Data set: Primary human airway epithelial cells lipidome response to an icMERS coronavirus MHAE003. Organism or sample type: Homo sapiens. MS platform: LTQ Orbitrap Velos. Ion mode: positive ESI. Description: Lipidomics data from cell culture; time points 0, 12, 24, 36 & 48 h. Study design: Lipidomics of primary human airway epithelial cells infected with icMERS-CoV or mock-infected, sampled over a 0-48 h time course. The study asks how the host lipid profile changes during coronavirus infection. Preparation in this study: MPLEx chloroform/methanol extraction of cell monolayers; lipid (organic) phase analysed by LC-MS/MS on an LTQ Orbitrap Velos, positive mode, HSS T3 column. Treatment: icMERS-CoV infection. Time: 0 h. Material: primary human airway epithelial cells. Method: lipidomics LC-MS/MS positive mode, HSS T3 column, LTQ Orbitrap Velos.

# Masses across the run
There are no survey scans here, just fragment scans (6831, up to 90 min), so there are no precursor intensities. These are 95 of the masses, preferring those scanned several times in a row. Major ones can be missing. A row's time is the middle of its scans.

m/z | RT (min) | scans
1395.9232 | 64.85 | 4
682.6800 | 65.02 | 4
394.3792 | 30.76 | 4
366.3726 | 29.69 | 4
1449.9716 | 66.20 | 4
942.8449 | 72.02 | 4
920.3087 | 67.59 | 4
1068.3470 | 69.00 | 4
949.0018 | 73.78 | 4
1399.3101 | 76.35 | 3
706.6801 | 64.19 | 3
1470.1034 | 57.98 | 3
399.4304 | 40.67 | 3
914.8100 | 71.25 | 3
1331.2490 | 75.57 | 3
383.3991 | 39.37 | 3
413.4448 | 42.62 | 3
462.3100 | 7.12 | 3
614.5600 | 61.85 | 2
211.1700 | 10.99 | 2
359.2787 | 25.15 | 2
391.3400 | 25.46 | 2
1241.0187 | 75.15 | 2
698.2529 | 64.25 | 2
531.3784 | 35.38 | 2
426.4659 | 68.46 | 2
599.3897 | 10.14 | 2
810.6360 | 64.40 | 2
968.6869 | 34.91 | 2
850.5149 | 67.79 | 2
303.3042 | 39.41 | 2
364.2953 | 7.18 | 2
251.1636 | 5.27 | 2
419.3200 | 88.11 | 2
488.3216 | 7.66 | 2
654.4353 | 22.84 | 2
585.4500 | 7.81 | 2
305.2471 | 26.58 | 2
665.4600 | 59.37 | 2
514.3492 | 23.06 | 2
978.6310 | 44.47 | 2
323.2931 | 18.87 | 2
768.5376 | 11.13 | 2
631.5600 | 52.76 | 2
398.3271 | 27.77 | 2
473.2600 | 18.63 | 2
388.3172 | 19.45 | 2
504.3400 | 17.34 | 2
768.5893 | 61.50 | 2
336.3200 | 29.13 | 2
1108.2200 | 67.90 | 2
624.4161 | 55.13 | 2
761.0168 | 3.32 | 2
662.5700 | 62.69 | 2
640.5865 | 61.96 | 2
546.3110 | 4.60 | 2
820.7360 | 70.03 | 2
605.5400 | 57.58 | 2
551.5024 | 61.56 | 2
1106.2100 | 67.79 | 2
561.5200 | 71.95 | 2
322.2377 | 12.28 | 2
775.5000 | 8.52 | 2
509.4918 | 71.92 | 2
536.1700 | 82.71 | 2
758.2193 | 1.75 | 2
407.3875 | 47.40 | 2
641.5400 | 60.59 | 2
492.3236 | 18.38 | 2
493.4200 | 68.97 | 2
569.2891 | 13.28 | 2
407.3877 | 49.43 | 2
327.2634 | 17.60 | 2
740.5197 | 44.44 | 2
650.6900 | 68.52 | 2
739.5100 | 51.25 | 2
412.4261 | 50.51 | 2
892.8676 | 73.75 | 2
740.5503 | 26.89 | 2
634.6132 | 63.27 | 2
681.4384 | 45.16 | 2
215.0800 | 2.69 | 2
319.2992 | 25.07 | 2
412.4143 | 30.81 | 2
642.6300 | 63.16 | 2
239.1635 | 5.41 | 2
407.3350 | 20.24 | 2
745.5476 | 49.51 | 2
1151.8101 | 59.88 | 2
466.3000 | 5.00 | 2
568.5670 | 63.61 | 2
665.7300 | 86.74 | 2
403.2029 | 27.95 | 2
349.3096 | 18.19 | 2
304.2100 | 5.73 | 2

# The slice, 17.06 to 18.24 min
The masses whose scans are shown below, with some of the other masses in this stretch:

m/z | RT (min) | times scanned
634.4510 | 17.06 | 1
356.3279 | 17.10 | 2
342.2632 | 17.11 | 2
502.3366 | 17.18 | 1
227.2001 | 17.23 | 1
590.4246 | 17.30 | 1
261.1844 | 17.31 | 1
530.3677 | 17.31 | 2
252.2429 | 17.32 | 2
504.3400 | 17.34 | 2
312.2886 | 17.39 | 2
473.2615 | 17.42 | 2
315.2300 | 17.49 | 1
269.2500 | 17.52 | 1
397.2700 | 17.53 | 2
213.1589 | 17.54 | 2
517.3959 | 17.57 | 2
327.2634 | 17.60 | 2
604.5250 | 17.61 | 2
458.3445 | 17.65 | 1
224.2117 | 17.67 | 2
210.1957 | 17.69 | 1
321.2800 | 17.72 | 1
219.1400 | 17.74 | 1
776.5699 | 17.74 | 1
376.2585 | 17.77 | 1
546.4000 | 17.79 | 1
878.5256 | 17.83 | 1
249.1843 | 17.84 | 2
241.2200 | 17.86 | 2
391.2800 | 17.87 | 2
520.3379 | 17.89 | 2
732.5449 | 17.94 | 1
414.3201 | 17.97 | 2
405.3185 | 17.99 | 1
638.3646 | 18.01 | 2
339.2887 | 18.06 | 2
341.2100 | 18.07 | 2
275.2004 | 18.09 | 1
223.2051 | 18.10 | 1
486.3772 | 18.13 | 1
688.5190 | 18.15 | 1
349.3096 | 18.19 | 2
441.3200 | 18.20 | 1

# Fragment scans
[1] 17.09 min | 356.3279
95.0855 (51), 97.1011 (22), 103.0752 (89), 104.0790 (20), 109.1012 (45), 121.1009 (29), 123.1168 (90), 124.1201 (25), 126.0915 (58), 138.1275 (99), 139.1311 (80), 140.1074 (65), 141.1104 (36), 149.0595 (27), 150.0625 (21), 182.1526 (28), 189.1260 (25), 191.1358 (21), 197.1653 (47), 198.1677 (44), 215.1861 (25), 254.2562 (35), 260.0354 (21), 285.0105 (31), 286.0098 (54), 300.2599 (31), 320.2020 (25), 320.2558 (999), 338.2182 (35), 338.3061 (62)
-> Fragments with one fitting formula: 140.1074 C8H14NO+, 138.1275 C9H16N+, 126.0915 C7H12NO+, 123.1168 C9H15+, 103.0752 C5H11O2+, 95.0855 C7H11+. No confident formula. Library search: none.

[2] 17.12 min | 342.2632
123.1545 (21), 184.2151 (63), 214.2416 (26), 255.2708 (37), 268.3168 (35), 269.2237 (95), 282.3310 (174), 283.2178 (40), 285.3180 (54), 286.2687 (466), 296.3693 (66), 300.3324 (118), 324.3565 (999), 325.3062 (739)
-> Tentative composition C19H36NO4+. This scan alone may not settle the call. Some main peaks are unassigned, so the spectrum may be mixed.

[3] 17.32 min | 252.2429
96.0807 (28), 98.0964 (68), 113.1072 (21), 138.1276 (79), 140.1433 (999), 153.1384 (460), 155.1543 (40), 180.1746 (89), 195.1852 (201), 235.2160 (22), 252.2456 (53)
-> Likely formula C15H29N3 ([M+H]+, ion C15H30N3+).
Peak formulas, by exact mass: m/z 98.0964 C6H12N+; m/z 138.1276 C9H16N+; m/z 140.1433 C9H18N+; m/z 153.1384 C9H17N2+; m/z 155.1543 C9H19N2+; m/z 180.1746 C12H22N+; m/z 195.1852 C12H23N2+; m/z 252.2456 C15H30N3+ (precursor)

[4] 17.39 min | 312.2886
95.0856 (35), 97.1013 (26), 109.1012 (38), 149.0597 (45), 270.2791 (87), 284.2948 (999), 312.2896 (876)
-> Likely formula C19H37NO2 ([M+H]+, ion C19H38NO2+).
Candidates for C19H37NO2 [M+H]+, with the chance of each: 19% N-formyloctadecanamide, CCCCCCCCCCCCCCCCCC(=O)NC=O; 81% something else
Peak formulas, by exact mass: m/z 270.2791 C17H36NO+; m/z 284.2948 C18H38NO+; m/z 312.2896 C19H38NO2+ (precursor)

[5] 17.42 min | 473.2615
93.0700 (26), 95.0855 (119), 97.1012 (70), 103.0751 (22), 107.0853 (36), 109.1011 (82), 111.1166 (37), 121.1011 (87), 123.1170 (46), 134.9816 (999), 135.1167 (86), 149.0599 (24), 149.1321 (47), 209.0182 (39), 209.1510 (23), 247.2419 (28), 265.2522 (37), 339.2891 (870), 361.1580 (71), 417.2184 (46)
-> [M+Na]+ of C22H43O7P; a weak lead is CCCCCCCCC=CCCCCCCCC(=O)OCC(O)COP(=O)(O)OC or something close to it.
Candidates for C22H43O7P [M+Na]+, with the chance of each: 22% CCCCCCCCC=CCCCCCCCC(=O)OCC(O)COP(=O)(O)OC; 16% CCCCCCCCC=CCCCCCCCC(=O)OC(CO)COP(=O)(O)OC; 62% something else
Peak formulas, by exact mass: m/z 95.0855 C7H11+; m/z 97.1012 C7H13+; m/z 109.1011 C8H13+; m/z 121.1011 C9H13+; m/z 123.1170 C9H15+; m/z 134.9816 CH5NaO4P+; m/z 135.1167 C10H15+; m/z 149.1321 C11H17+; m/z 339.2891 C21H39O3+

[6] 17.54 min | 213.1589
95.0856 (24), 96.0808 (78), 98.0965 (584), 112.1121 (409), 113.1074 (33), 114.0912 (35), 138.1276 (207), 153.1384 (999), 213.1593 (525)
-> Likely formula C11H20N2O2 ([M+H]+, ion C11H21N2O2+).
Peak formulas, by exact mass: m/z 96.0808 C6H10N+; m/z 98.0965 C6H12N+; m/z 112.1121 C7H14N+; m/z 138.1276 C9H16N+; m/z 153.1384 C9H17N2+; m/z 213.1593 C11H21N2O2+ (precursor)

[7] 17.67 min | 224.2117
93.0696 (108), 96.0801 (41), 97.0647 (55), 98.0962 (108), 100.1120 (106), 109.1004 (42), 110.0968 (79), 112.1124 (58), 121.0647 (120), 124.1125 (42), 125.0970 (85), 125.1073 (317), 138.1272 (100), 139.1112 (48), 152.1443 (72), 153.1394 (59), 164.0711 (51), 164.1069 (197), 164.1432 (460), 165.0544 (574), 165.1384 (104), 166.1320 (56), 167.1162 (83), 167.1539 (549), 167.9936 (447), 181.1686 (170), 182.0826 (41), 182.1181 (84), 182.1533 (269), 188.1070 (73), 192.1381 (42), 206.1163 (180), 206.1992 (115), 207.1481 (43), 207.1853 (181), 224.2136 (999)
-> Tentative composition C13H26N3+. The call may need more than this one scan.

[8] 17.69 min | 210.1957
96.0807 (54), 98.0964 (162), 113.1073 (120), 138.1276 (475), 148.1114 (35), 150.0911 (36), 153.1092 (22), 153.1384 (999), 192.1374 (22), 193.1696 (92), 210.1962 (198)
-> Likely formula C12H23N3 ([M+H]+, ion C12H24N3+).
Peak formulas, by exact mass: m/z 96.0807 C6H10N+; m/z 98.0964 C6H12N+; m/z 113.1073 C6H13N2+; m/z 138.1276 C9H16N+; m/z 153.1384 C9H17N2+; m/z 193.1696 C12H21N2+; m/z 210.1962 C12H24N3+ (precursor)

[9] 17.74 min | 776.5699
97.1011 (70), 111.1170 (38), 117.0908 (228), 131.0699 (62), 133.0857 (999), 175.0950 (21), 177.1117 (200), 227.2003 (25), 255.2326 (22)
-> [M+NH4]+ of C38H78O14; a weak lead is CCCCCCCCCCCCOCCOCCOCCOCCOCCOCCOCCOCCOCCOCCOCCOCCOCCO or something close to it.
Peak formulas, by exact mass: m/z 97.1011 C7H13+; m/z 117.0908 C6H13O2+; m/z 131.0699 C6H11O3+; m/z 133.0857 C6H13O3+; m/z 177.1117 C8H17O4+

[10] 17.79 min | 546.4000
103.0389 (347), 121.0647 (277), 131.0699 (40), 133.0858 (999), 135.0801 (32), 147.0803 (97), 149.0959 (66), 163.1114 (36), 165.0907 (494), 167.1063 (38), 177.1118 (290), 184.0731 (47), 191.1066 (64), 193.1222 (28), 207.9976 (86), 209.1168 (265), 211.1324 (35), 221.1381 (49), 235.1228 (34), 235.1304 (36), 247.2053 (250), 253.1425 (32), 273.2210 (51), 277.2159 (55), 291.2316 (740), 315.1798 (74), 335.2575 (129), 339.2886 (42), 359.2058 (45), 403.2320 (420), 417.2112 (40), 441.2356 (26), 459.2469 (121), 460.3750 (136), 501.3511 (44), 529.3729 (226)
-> [M+NH4]+ of C29H52O8; a weak lead is CCCCCCCCCc1ccc(OCCOCCOCCOCCOCCOCCOCCO)cc1 or something close to it.
Candidates for C29H52O8 [M+NH4]+, with the chance of each: 21% CCCCCCCCCc1ccc(OCCOCCOCCOCCOCCOCCOCCO)cc1; 17% CCCCCCC(C)(C)c1ccc(OCCOCCOCCOCCOCCOCCOCCO)cc1; 62% something else
Peak formulas, by exact mass: m/z 103.0389 C4H7O3+; m/z 121.0647 C8H9O+; m/z 147.0803 C10H11O+; m/z 149.0959 C10H13O+; m/z 165.0907 C10H13O2+; m/z 191.1066 C12H15O2+; m/z 209.1168 C12H17O3+; m/z 247.2053 C17H27O+; m/z 273.2210 C19H29O+; m/z 277.2159 C18H29O2+; m/z 291.2316 C19H31O2+; m/z 315.1798 C16H27O6+; m/z 339.2886 C21H39O3+; m/z 359.2058 C18H31O7+; m/z 403.2320 C20H35O8+; m/z 529.3729 C29H53O8+

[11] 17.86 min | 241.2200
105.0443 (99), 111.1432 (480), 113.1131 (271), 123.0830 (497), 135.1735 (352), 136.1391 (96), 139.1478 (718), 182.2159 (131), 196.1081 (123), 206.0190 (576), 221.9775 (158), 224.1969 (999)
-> No confident formula. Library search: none.

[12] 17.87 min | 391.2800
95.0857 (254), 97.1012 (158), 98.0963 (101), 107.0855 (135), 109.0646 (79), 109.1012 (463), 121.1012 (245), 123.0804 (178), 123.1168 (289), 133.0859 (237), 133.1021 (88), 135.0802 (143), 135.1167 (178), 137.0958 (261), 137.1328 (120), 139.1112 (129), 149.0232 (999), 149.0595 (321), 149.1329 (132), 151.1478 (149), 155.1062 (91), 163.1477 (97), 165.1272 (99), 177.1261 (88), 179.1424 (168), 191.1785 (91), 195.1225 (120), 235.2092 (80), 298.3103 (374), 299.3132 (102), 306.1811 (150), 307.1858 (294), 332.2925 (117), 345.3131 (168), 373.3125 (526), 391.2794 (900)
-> Fragments with one fitting formula: 165.1272 C11H17O+, 163.1477 C12H19+, 151.1478 C11H19+, 149.1329 C11H17+, 137.1328 C10H17+, 135.1167 C10H15+, 133.0859 C6H13O3+, 123.1168 C9H15+, 123.0804 C8H11O+, 121.1012 C9H13+, 109.1012 C8H13+, 109.0646 C7H9O+, 107.0855 C8H11+, 98.0963 C6H12N+, 97.1012 C7H13+, 95.0857 C7H11+. No confident formula. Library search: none.

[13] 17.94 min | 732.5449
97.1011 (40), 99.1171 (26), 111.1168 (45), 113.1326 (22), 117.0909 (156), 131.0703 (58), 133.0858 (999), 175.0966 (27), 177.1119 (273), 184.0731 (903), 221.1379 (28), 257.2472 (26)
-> Fragments with one fitting formula: 133.0858 C6H13O3+, 131.0703 C6H11O3+, 117.0909 C6H13O2+. No confident formula. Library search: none.

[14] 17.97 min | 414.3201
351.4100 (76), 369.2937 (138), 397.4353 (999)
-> Tentative composition C23H44NO5+. This scan alone may not settle the call. Some main peaks are unassigned, so the spectrum may be mixed.

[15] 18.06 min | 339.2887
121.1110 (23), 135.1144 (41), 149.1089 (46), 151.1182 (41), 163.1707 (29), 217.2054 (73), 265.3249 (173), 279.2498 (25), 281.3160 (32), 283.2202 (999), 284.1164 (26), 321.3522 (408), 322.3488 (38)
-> Tentative composition C21H39O3+. This scan alone may not settle the call. Some main peaks are unassigned, so the spectrum may be mixed.

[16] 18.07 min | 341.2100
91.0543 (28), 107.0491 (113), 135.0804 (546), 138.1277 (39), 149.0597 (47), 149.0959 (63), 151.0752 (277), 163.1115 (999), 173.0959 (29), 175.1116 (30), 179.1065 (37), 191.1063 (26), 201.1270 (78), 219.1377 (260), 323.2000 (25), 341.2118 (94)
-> Ion formula C22H29O3+; adduct and structure open.
Peak formulas, by exact mass: m/z 107.0491 C7H7O+; m/z 135.0804 C9H11O+; m/z 149.0597 C9H9O2+; m/z 149.0959 C10H13O+; m/z 151.0752 C9H11O2+; m/z 163.1115 C11H15O+; m/z 201.1270 C14H17O+; m/z 219.1377 C14H19O2+; m/z 341.2118 C22H29O3+ (precursor)

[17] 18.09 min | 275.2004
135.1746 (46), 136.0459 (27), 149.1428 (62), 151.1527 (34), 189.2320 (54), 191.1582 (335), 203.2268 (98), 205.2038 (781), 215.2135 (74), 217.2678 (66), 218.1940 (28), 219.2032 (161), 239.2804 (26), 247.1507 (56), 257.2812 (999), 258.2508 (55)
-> Tentative composition C18H27O2+. This scan alone may not settle the call. Some main peaks are unassigned, so the spectrum may be mixed.

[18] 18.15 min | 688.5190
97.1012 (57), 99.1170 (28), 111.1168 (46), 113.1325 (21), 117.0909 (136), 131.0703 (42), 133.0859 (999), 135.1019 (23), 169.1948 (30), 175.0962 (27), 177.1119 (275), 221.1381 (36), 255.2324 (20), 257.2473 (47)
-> [M+NH4]+ of C34H70O12; a weak lead is CCCCCCCCCCCCOCCOCCOCCOCCOCCOCCOCCOCCOCCOCCOCCO or something close to it. Likely class: Organooxygen compounds.
Peak formulas, by exact mass: m/z 97.1012 C7H13+; m/z 111.1168 C8H15+; m/z 117.0909 C6H13O2+; m/z 131.0703 C6H11O3+; m/z 133.0859 C6H13O3+; m/z 177.1119 C8H17O4+; m/z 257.2473 C16H33O2+

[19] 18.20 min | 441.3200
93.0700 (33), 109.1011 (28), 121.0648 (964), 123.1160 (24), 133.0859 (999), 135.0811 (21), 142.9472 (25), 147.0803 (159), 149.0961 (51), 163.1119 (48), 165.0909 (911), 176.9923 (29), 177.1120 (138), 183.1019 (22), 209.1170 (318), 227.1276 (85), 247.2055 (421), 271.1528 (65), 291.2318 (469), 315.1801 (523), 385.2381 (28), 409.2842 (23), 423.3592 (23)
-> [M+H]+ of C25H44O6; a weak lead is CCCCCCCCCc1ccc(OCCOCCOCCOCCOCCO)cc1 or something close to it.
Candidates for C25H44O6 [M+H]+, with the chance of each: 21% CCCCCCCCCc1ccc(OCCOCCOCCOCCOCCO)cc1; 9% CCCCCCC(C)(C)c1ccc(OCCOCCOCCOCCOCCO)cc1; 4% CCC(C)CCC(CC)c1ccc(OCCOCCOCCOCCOCCO)cc1; 66% something else
Peak formulas, by exact mass: m/z 121.0648 C8H9O+; m/z 147.0803 C10H11O+; m/z 149.0961 C10H13O+; m/z 163.1119 C11H15O+; m/z 165.0909 C10H13O2+; m/z 209.1170 C12H17O3+; m/z 227.1276 C12H19O4+; m/z 247.2055 C17H27O+; m/z 271.1528 C14H23O5+; m/z 291.2318 C19H31O2+; m/z 315.1801 C16H27O6+

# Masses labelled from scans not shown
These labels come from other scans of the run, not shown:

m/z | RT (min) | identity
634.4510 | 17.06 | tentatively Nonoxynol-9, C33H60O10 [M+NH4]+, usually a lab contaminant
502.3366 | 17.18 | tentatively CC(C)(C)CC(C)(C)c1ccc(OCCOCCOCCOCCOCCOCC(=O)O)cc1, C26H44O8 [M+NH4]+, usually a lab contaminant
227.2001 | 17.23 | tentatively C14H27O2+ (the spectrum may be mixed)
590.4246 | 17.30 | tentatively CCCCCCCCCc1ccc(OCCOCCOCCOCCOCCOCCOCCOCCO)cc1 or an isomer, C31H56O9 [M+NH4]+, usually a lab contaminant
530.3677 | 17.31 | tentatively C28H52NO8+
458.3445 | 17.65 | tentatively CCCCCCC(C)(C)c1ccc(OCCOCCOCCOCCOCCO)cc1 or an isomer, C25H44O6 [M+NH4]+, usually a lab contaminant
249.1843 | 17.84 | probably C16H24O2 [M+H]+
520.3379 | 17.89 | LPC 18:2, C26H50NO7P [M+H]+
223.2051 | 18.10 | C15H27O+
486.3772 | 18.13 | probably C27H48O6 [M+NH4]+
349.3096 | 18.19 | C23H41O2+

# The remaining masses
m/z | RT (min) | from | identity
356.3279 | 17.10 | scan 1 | not assigned
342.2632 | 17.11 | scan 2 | tentatively C19H36NO4+ (the spectrum may be mixed)
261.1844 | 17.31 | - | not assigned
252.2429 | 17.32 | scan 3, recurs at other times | probably C15H29N3 [M+H]+ (perhaps background, or a peak's tail)
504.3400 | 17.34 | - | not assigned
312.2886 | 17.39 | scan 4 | probably C19H37NO2 [M+H]+
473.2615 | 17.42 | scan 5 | tentatively CCCCCCCCC=CCCCCCCCC(=O)OCC(O)COP(=O)(O)OC or an isomer, C22H43O7P [M+Na]+
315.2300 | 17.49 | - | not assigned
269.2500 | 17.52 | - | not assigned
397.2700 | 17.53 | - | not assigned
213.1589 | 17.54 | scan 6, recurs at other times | probably C11H20N2O2 [M+H]+ (perhaps background, or a peak's tail)
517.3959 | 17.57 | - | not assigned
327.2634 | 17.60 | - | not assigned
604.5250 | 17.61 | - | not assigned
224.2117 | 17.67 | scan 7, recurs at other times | tentatively C13H26N3+ (perhaps background, or a peak's tail)
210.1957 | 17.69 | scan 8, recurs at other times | probably C12H23N3 [M+H]+ (perhaps background, or a peak's tail)
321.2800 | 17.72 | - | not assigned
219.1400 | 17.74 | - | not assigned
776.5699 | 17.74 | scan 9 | tentatively CCCCCCCCCCCCOCCOCCOCCOCCOCCOCCOCCOCCOCCOCCOCCOCCOCCO or an isomer, C38H78O14 [M+NH4]+, usually a lab contaminant
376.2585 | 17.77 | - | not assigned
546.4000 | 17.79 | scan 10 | tentatively CCCCCCCCCc1ccc(OCCOCCOCCOCCOCCOCCOCCO)cc1 or an isomer, C29H52O8 [M+NH4]+, usually a lab contaminant
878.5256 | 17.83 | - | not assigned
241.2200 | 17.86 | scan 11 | not assigned
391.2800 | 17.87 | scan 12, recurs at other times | not assigned (perhaps background, or a peak's tail)
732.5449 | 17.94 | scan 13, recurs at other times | not assigned (perhaps background, or a peak's tail)
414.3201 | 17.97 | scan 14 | tentatively C23H44NO5+ (the spectrum may be mixed)
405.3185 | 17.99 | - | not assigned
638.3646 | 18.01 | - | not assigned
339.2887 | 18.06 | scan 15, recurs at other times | tentatively C21H39O3+ (the spectrum may be mixed) (perhaps background, or a peak's tail)
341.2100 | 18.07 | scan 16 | C22H29O3+
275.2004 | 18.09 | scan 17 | tentatively C18H27O2+ (the spectrum may be mixed)
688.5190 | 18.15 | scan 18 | tentatively CCCCCCCCCCCCOCCOCCOCCOCCOCCOCCOCCOCCOCCOCCOCCO or an isomer, C34H70O12 [M+NH4]+, usually a lab contaminant
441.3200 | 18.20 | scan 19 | tentatively CCCCCCCCCc1ccc(OCCOCCOCCOCCOCCO)cc1 or an isomer, C25H44O6 [M+H]+, usually a lab contaminant